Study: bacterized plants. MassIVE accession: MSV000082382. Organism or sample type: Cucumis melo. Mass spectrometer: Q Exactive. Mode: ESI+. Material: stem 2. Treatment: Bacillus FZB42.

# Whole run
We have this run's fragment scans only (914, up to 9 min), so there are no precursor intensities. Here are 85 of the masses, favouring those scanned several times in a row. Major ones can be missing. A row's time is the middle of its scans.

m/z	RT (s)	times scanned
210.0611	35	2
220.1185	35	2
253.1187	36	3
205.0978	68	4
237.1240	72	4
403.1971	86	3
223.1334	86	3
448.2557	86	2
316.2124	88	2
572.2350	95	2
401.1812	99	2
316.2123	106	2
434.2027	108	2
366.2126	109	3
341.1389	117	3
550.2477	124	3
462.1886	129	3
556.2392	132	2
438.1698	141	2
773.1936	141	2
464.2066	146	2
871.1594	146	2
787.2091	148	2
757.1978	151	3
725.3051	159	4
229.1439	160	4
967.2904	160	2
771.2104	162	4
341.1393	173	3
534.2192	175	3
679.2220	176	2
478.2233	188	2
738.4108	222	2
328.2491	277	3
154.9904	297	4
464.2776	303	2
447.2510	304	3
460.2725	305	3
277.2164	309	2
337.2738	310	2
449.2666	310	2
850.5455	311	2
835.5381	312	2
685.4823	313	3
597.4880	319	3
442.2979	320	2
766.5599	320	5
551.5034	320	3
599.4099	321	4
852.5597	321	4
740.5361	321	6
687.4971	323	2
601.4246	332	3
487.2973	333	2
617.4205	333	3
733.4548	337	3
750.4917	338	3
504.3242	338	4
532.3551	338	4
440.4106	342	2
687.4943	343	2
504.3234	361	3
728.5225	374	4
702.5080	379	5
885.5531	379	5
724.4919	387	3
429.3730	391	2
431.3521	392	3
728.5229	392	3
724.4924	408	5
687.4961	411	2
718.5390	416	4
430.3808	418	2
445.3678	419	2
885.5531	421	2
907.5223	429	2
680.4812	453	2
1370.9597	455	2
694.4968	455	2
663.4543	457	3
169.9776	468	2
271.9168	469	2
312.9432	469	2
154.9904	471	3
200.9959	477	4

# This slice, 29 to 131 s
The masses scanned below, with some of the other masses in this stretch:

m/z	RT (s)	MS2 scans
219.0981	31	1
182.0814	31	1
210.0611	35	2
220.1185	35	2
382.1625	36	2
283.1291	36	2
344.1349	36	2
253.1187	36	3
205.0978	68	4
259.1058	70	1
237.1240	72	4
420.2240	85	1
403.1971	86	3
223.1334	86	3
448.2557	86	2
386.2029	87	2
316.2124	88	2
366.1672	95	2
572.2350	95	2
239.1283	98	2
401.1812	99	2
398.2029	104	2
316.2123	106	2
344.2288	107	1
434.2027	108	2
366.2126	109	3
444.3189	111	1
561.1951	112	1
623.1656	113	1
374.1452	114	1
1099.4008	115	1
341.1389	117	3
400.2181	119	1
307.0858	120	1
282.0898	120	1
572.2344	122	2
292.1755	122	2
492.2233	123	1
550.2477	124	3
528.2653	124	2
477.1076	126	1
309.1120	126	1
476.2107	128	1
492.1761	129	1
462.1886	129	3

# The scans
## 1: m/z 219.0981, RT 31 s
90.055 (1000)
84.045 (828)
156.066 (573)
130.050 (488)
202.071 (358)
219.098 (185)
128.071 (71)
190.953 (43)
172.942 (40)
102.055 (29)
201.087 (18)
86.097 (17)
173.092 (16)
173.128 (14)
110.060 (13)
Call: [M+H]+ of C8H14N2O5, probably gamma-glutamyl-beta-alanine, NC(CCC(=O)NCCC(=O)O)C(=O)O.
Peaks: 219.098 precursor | 202.071 C8H12NO5+ loss of NH3 | 156.066 C7H10NO3+ loss of CH5NO2 | 130.050 C5H8NO3+ loss of C3H7NO2 | 128.071 C6H10NO2+ loss of C2H5NO3 | 90.055 C3H8NO2+ | 84.045 C4H6NO+
Structure candidates for C8H14N2O5 [M+H]+, most likely first: gamma-glutamyl-beta-alanine, NC(CCC(=O)NCCC(=O)O)C(=O)O (77%) | CC(NC(=O)CCC(N)C(=O)O)C(=O)O (4%) | not listed (19%)

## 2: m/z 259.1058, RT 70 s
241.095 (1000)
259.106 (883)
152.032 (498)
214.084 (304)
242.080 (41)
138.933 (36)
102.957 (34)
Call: Ion C12H16N2NaO3+, likely [M+Na]+ of C12H16N2O3; structure open. Class: Carboxylic acids and derivatives.
Peaks: 259.106 precursor | 242.080 C12H13NNaO3+ loss of NH3 | 241.095 C12H14N2NaO2+ loss of H2O | 214.084 C11H13NNaO2+ loss of CH3NO | 152.032 C5H7NNaO3+
Structure candidates for C12H16N2O3 [M+Na]+, most likely first: 2-amino-5-(benzylamino)-5-oxopentanoic acid, NC(CCC(=O)NCc1ccccc1)C(=O)O (in silico) (13%) | 2-amino-5-(4-methylanilino)-5-oxopentanoic acid, Cc1ccc(NC(=O)CCC(N)C(=O)O)cc1 (12%) | not listed (75%)

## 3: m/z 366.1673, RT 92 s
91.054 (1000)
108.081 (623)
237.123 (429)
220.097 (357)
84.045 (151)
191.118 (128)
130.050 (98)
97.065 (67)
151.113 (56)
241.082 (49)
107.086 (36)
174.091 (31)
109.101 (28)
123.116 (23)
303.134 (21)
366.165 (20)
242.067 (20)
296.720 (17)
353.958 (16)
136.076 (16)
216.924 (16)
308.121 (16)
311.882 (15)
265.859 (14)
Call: Ion C17H24N3O6+, likely [M+H]+ of C17H23N3O6; structure open.
Peaks: 366.165 precursor | 241.082 C10H13N2O5+ | 237.123 C12H17N2O3+ | 220.097 C12H14NO3+ | 191.118 C11H15N2O+ | 151.113 C10H15O+ | 130.050 C5H8NO3+ | 108.081 C7H10N+ | 97.065 C6H9O+ | 91.054 C7H7+ | 84.045 C4H6NO+
Structure candidates for C17H23N3O6 [M+H]+, most likely first: NC(CCC(=O)NC(CCC(=O)NCc1ccccc1)C(=O)O)C(=O)O (in silico) (23%) | not listed (77%)

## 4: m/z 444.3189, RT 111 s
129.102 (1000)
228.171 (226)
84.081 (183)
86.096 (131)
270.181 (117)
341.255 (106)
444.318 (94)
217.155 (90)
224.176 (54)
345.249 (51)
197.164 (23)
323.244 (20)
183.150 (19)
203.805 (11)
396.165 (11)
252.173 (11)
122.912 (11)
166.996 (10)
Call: Ion C21H42N5O5+, likely [M+H]+ of C21H41N5O5; structure open.
Peaks: 444.318 precursor | 345.249 C16H33N4O4+ loss of C5H9NO | 341.255 C17H33N4O3+ | 270.181 C13H24N3O3+ | 228.171 C11H22N3O2+ | 224.176 C12H22N3O+ | 217.155 C10H21N2O3+ | 129.102 C6H13N2O+ | 86.096 C5H12N+ | 84.081 C5H10N+

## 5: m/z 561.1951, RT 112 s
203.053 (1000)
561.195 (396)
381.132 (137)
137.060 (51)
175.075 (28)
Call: Likely Tanegoside (Not validated), COc1cc(C2OCC(C(OC3OC(CO)C(O)C(O)C3O)c3ccc(O)c(OC)c3)C2CO)ccc1O or a close isomer (C26H34O12, [M+Na]+).
Peaks: 561.195 precursor | 381.132 C20H22NaO6+ | 203.053 C6H12NaO6+ | 137.060 C8H9O2+
Structure candidates for C26H34O12 [M+Na]+, most likely first: Tanegoside (Not validated), COc1cc(C2OCC(C(OC3OC(CO)C(O)C(O)C3O)c3ccc(O)c(OC)c3)C2CO)ccc1O (18%) | not listed (82%)

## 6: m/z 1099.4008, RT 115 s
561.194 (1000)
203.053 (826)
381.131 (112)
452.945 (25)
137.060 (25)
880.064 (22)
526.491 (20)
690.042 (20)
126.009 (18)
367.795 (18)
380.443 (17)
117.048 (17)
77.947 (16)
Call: Comes out with scan 5, and the two masses fit one molecule, C26H34O12, as [M+Na]+ there and [2M+Na]+ here. The ion is then C52H68NaO24+.

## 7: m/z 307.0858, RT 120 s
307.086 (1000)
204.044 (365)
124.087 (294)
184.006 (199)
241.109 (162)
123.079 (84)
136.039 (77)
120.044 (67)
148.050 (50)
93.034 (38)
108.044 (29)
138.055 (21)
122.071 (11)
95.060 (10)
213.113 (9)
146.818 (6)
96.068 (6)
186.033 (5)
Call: [M+H]+ of C13H14N4O3S, probably Cc1cc(C)nc(NS(=O)(=O)c2ccc(NC=O)cc2)n1.
Peaks: 307.086 precursor | 241.109 C13H13N4O+ loss of H2O2S | 204.044 C6H10N3O3S+ | 184.006 C7H6NO3S+ (piece *S(=O)(=O)c1ccc(NC=O)cc1) | 148.050 C7H6N3O+ | 138.055 C7H8NO2+ | 136.039 C7H6NO2+ | 124.087 C6H10N3+ (piece *Nc1nc(C)cc(C)n1) | 123.079 C6H9N3+• | 120.044 C7H6NO+ (piece *c1ccc(NC=O)cc1) | 108.044 C6H6NO+ | 93.034 C6H5O+
Structure candidates for C13H14N4O3S [M+H]+, most likely first: Cc1cc(C)nc(NS(=O)(=O)c2ccc(NC=O)cc2)n1 (73%) | not listed (27%)

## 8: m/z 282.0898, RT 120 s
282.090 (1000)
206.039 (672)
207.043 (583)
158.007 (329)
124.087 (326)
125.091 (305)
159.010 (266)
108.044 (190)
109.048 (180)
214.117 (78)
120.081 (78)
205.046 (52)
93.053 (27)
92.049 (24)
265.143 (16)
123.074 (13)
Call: Low-mass fragments fit 124.087 C6H10N3+, 120.081 C8H10N+, 108.044 C6H6NO+. Formula: undetermined. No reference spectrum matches.

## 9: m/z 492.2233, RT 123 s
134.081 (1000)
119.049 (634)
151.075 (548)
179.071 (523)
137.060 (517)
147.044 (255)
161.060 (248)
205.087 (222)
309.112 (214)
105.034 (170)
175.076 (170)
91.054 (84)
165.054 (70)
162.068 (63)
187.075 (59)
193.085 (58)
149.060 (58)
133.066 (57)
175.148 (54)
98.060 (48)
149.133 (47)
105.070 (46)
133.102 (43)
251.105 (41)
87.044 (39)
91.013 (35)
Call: Candidate ion formulas, none certain: C25H34NO9+ 0.81. If right, neutral C25H30O9, [M+NH4]+. Assuming C25H34NO9+: assigned product ions: 205.087 C12H13O3+, 193.085 C11H13O3+, 187.075 C12H11O2+, 179.071 C10H11O3+, 175.148 C13H19+, 175.076 C11H11O2+, 165.054 C9H9O3+, 161.060 C10H9O2+, 151.075 C9H11O2+, 149.133 C11H17+, 149.060 C9H9O2+, 147.044 C9H7O2+, 137.060 C8H9O2+, 133.102 C10H13+, 133.066 C9H9O+, 119.049 C8H7O+, 105.070 C8H9+, 105.034 C7H5O+, 91.054 C7H7+. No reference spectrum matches.

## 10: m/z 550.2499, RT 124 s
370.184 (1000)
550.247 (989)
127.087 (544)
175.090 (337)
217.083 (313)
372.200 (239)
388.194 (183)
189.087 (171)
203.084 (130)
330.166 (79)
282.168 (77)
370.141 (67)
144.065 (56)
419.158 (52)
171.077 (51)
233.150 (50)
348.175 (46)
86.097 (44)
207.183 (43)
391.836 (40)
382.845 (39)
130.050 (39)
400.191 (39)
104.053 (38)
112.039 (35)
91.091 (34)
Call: Best ion formula, uncertain: C22H41NNaO13+. This scan alone may not settle the call.

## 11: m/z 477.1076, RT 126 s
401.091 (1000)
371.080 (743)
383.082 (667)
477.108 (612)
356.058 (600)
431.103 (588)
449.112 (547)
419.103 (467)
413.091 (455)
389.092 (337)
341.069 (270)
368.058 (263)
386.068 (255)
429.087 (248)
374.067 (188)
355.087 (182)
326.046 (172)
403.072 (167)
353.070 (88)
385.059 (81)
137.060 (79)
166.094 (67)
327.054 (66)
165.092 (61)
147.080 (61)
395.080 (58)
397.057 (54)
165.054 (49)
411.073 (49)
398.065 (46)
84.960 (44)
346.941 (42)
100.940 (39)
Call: Losses from the precursor: CO to 449.112, CH2O2 to 431.103, CH2O2 + H2O to 413.091. Candidate ion formulas, none certain: C28H17N2O6+ 0.25; C19H25O12S+ 0.14. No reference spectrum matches.

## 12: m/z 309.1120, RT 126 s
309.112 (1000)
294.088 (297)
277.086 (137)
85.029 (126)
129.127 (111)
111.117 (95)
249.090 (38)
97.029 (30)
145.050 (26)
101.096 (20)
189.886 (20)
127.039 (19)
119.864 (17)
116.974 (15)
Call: Best ion formula, uncertain: C19H17O4+.
Peaks: 309.112 precursor | 294.088 C18H14O4+• | 277.086 C18H13O3+ loss of CH4O | 249.090 C17H13O2+ loss of C2H4O2 | 145.050 C6H9O4+ | 127.039 C6H7O3+ | 97.029 C5H5O2+ | 85.029 C4H5O2+
Structure candidates, most likely first: 2-hydroxy-1,7,8-trimethoxypyrene, COc1cc2ccc3cc(O)c(OC)c4ccc(c1OC)c2c34 as [M+H]+ (7%) | COc1cc(-c2cc(CO)cc3cc(OC)c(O)cc23)ccc1O as [M+H-H2O]+ (3%) | not listed (90%)

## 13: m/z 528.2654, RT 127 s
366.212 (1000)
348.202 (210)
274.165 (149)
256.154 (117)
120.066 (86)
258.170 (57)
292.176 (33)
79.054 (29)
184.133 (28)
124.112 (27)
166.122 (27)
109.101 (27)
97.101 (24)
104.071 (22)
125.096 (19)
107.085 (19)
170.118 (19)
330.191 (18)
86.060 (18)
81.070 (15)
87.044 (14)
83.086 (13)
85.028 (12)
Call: Ion C22H42NO13+, likely [M+H]+ of C22H41NO13; structure open.
Peaks: 366.212 C16H32NO8+ | 348.202 C16H30NO7+ | 274.165 C13H24NO5+ | 258.170 C13H24NO4+ | 256.154 C13H22NO4+ | 120.066 C4H10NO3+

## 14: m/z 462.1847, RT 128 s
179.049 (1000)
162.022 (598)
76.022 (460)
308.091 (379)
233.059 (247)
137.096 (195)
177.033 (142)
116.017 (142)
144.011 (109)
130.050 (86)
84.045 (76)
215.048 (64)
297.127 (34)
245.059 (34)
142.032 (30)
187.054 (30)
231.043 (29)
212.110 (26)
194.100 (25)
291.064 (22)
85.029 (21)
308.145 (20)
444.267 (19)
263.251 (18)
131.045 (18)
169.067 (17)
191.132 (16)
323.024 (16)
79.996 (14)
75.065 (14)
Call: Candidate ion formulas, none certain: C26H28N3O3S+ 0.54. If right, neutral C26H27N3O3S, [M+H]+. Assuming C26H28N3O3S+: fragments: 233.059 C16H9O2+, 215.048 C8H11N2O3S+, 162.022 C5H8NO3S+, 144.011 C5H6NO2S+, 137.096 C9H13O+, 130.050 C5H8NO3+, 116.017 C4H6NOS+, 84.045 C4H6NO+, 76.022 C2H6NS+. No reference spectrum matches.

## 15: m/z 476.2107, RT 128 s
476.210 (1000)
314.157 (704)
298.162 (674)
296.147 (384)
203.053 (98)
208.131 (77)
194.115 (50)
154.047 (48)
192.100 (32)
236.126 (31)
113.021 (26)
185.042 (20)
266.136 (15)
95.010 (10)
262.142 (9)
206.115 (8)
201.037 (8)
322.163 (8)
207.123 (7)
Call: Ion C19H35NNaO11+, likely [M+Na]+ of C19H35NO11; structure open.
Peaks: 476.210 precursor | 314.157 C13H25NNaO6+ | 298.162 C13H25NNaO5+ | 296.147 C13H23NNaO5+ | 236.126 C11H19NNaO3+ | 208.131 C10H19NNaO2+ | 203.053 C6H12NaO6+ | 194.115 C9H17NNaO2+ | 192.100 C9H15NNaO2+ | 154.047 C5H9NNaO3+

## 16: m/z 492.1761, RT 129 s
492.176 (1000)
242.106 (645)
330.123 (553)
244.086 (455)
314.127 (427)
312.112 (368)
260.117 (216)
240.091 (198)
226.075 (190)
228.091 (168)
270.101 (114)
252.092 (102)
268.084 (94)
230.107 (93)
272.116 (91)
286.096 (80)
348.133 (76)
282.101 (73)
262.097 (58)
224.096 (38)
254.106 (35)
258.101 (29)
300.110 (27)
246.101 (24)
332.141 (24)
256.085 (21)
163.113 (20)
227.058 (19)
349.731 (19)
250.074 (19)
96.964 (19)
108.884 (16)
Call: Losses from the precursor: C6H10O5 to 330.123, C6H12O6 to 312.112. Formula: undetermined. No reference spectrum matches.

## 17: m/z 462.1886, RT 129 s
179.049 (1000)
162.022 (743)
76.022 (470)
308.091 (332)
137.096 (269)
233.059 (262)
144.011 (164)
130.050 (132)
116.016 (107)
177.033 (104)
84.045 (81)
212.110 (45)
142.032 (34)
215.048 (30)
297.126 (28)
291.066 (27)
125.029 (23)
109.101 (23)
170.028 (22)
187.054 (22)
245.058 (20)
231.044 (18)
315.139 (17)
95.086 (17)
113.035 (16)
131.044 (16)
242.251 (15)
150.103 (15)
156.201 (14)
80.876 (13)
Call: Ion C19H32N3O8S+, likely [M+H]+ of C19H31N3O8S; structure open. This scan alone may not settle the call.
Peaks: 308.091 C10H18N3O6S+ | 212.110 C11H18NOS+ | 162.022 C5H8NO3S+ | 144.011 C5H6NO2S+ | 137.096 C9H13O+ | 130.050 C5H8NO3+ | 116.016 C4H6NOS+ | 84.045 C4H6NO+ | 76.022 C2H6NS+

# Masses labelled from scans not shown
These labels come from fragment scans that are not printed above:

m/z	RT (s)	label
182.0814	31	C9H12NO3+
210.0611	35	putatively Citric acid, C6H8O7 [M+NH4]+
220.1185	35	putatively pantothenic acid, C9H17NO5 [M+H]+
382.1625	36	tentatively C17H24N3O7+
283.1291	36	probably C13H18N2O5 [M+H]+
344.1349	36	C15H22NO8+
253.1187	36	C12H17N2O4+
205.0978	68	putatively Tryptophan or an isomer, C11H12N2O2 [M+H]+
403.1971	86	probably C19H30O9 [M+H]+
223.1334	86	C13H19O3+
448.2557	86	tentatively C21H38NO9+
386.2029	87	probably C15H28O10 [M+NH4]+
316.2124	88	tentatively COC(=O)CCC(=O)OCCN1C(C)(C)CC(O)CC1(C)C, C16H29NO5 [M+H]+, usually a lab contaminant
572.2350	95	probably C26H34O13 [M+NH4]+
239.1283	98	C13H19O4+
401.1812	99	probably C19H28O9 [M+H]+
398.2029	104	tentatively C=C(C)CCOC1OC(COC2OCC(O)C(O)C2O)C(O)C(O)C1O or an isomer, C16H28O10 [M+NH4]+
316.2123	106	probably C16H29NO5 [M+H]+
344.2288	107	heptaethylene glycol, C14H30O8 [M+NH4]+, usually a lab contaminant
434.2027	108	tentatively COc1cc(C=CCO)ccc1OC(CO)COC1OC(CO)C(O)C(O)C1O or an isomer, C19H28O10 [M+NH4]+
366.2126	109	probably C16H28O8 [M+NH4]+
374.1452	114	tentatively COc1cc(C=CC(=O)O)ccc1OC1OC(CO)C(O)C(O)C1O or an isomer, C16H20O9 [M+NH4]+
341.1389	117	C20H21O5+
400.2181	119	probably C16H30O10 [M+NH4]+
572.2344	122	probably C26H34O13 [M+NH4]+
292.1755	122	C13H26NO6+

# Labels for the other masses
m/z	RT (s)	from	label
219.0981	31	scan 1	likely gamma-glutamyl-beta-alanine, C8H14N2O5 [M+H]+
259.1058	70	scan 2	probably C12H16N2O3 [M+Na]+
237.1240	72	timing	probably [M+H]+ of the molecule that gives 259.1058 (C12H16N2O3)
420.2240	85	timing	probably [M+NH4]+ of the molecule that gives 403.1971 (C19H30O9)
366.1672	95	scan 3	probably C17H23N3O6 [M+H]+
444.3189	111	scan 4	probably C21H41N5O5 [M+H]+
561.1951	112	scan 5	likely Tanegoside (Not validated) or an isomer, C26H34O12 [M+Na]+
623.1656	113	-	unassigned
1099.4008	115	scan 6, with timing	probably [2M+Na]+ of the molecule that gives 561.1951 (likely Tanegoside (Not validated) or an isomer)
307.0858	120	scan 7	likely Cc1cc(C)nc(NS(=O)(=O)c2ccc(NC=O)cc2)n1, C13H14N4O3S [M+H]+
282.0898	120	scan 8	unassigned
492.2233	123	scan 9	unassigned
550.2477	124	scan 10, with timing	probably [M+Na]+ of the molecule that gives 528.2653 (C22H41NO13)
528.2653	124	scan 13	probably C22H41NO13 [M+H]+
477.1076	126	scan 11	unassigned
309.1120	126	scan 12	tentatively C19H17O4+
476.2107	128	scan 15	probably C19H35NO11 [M+Na]+
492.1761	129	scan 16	unassigned
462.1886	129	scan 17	probably C19H31N3O8S [M+H]+

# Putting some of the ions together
- At 70 s, 2 masses probably come from one molecule, C12H16N2O3: 259.1058 [M+Na]+ and 237.1240 [M+H]+.
- At 86 s, 2 masses probably come from one molecule, C19H30O9: 403.1971 [M+H]+ and 420.2240 [M+NH4]+.
- At 112 s, 2 masses probably come from one molecule, likely Tanegoside (Not validated) or an isomer (C26H34O12): 561.1951 [M+Na]+ and 1099.4008 [2M+Na]+.
- At 124 s, 2 masses probably come from one molecule, C22H41NO13: 528.2653 [M+H]+ and 550.2477 [M+Na]+.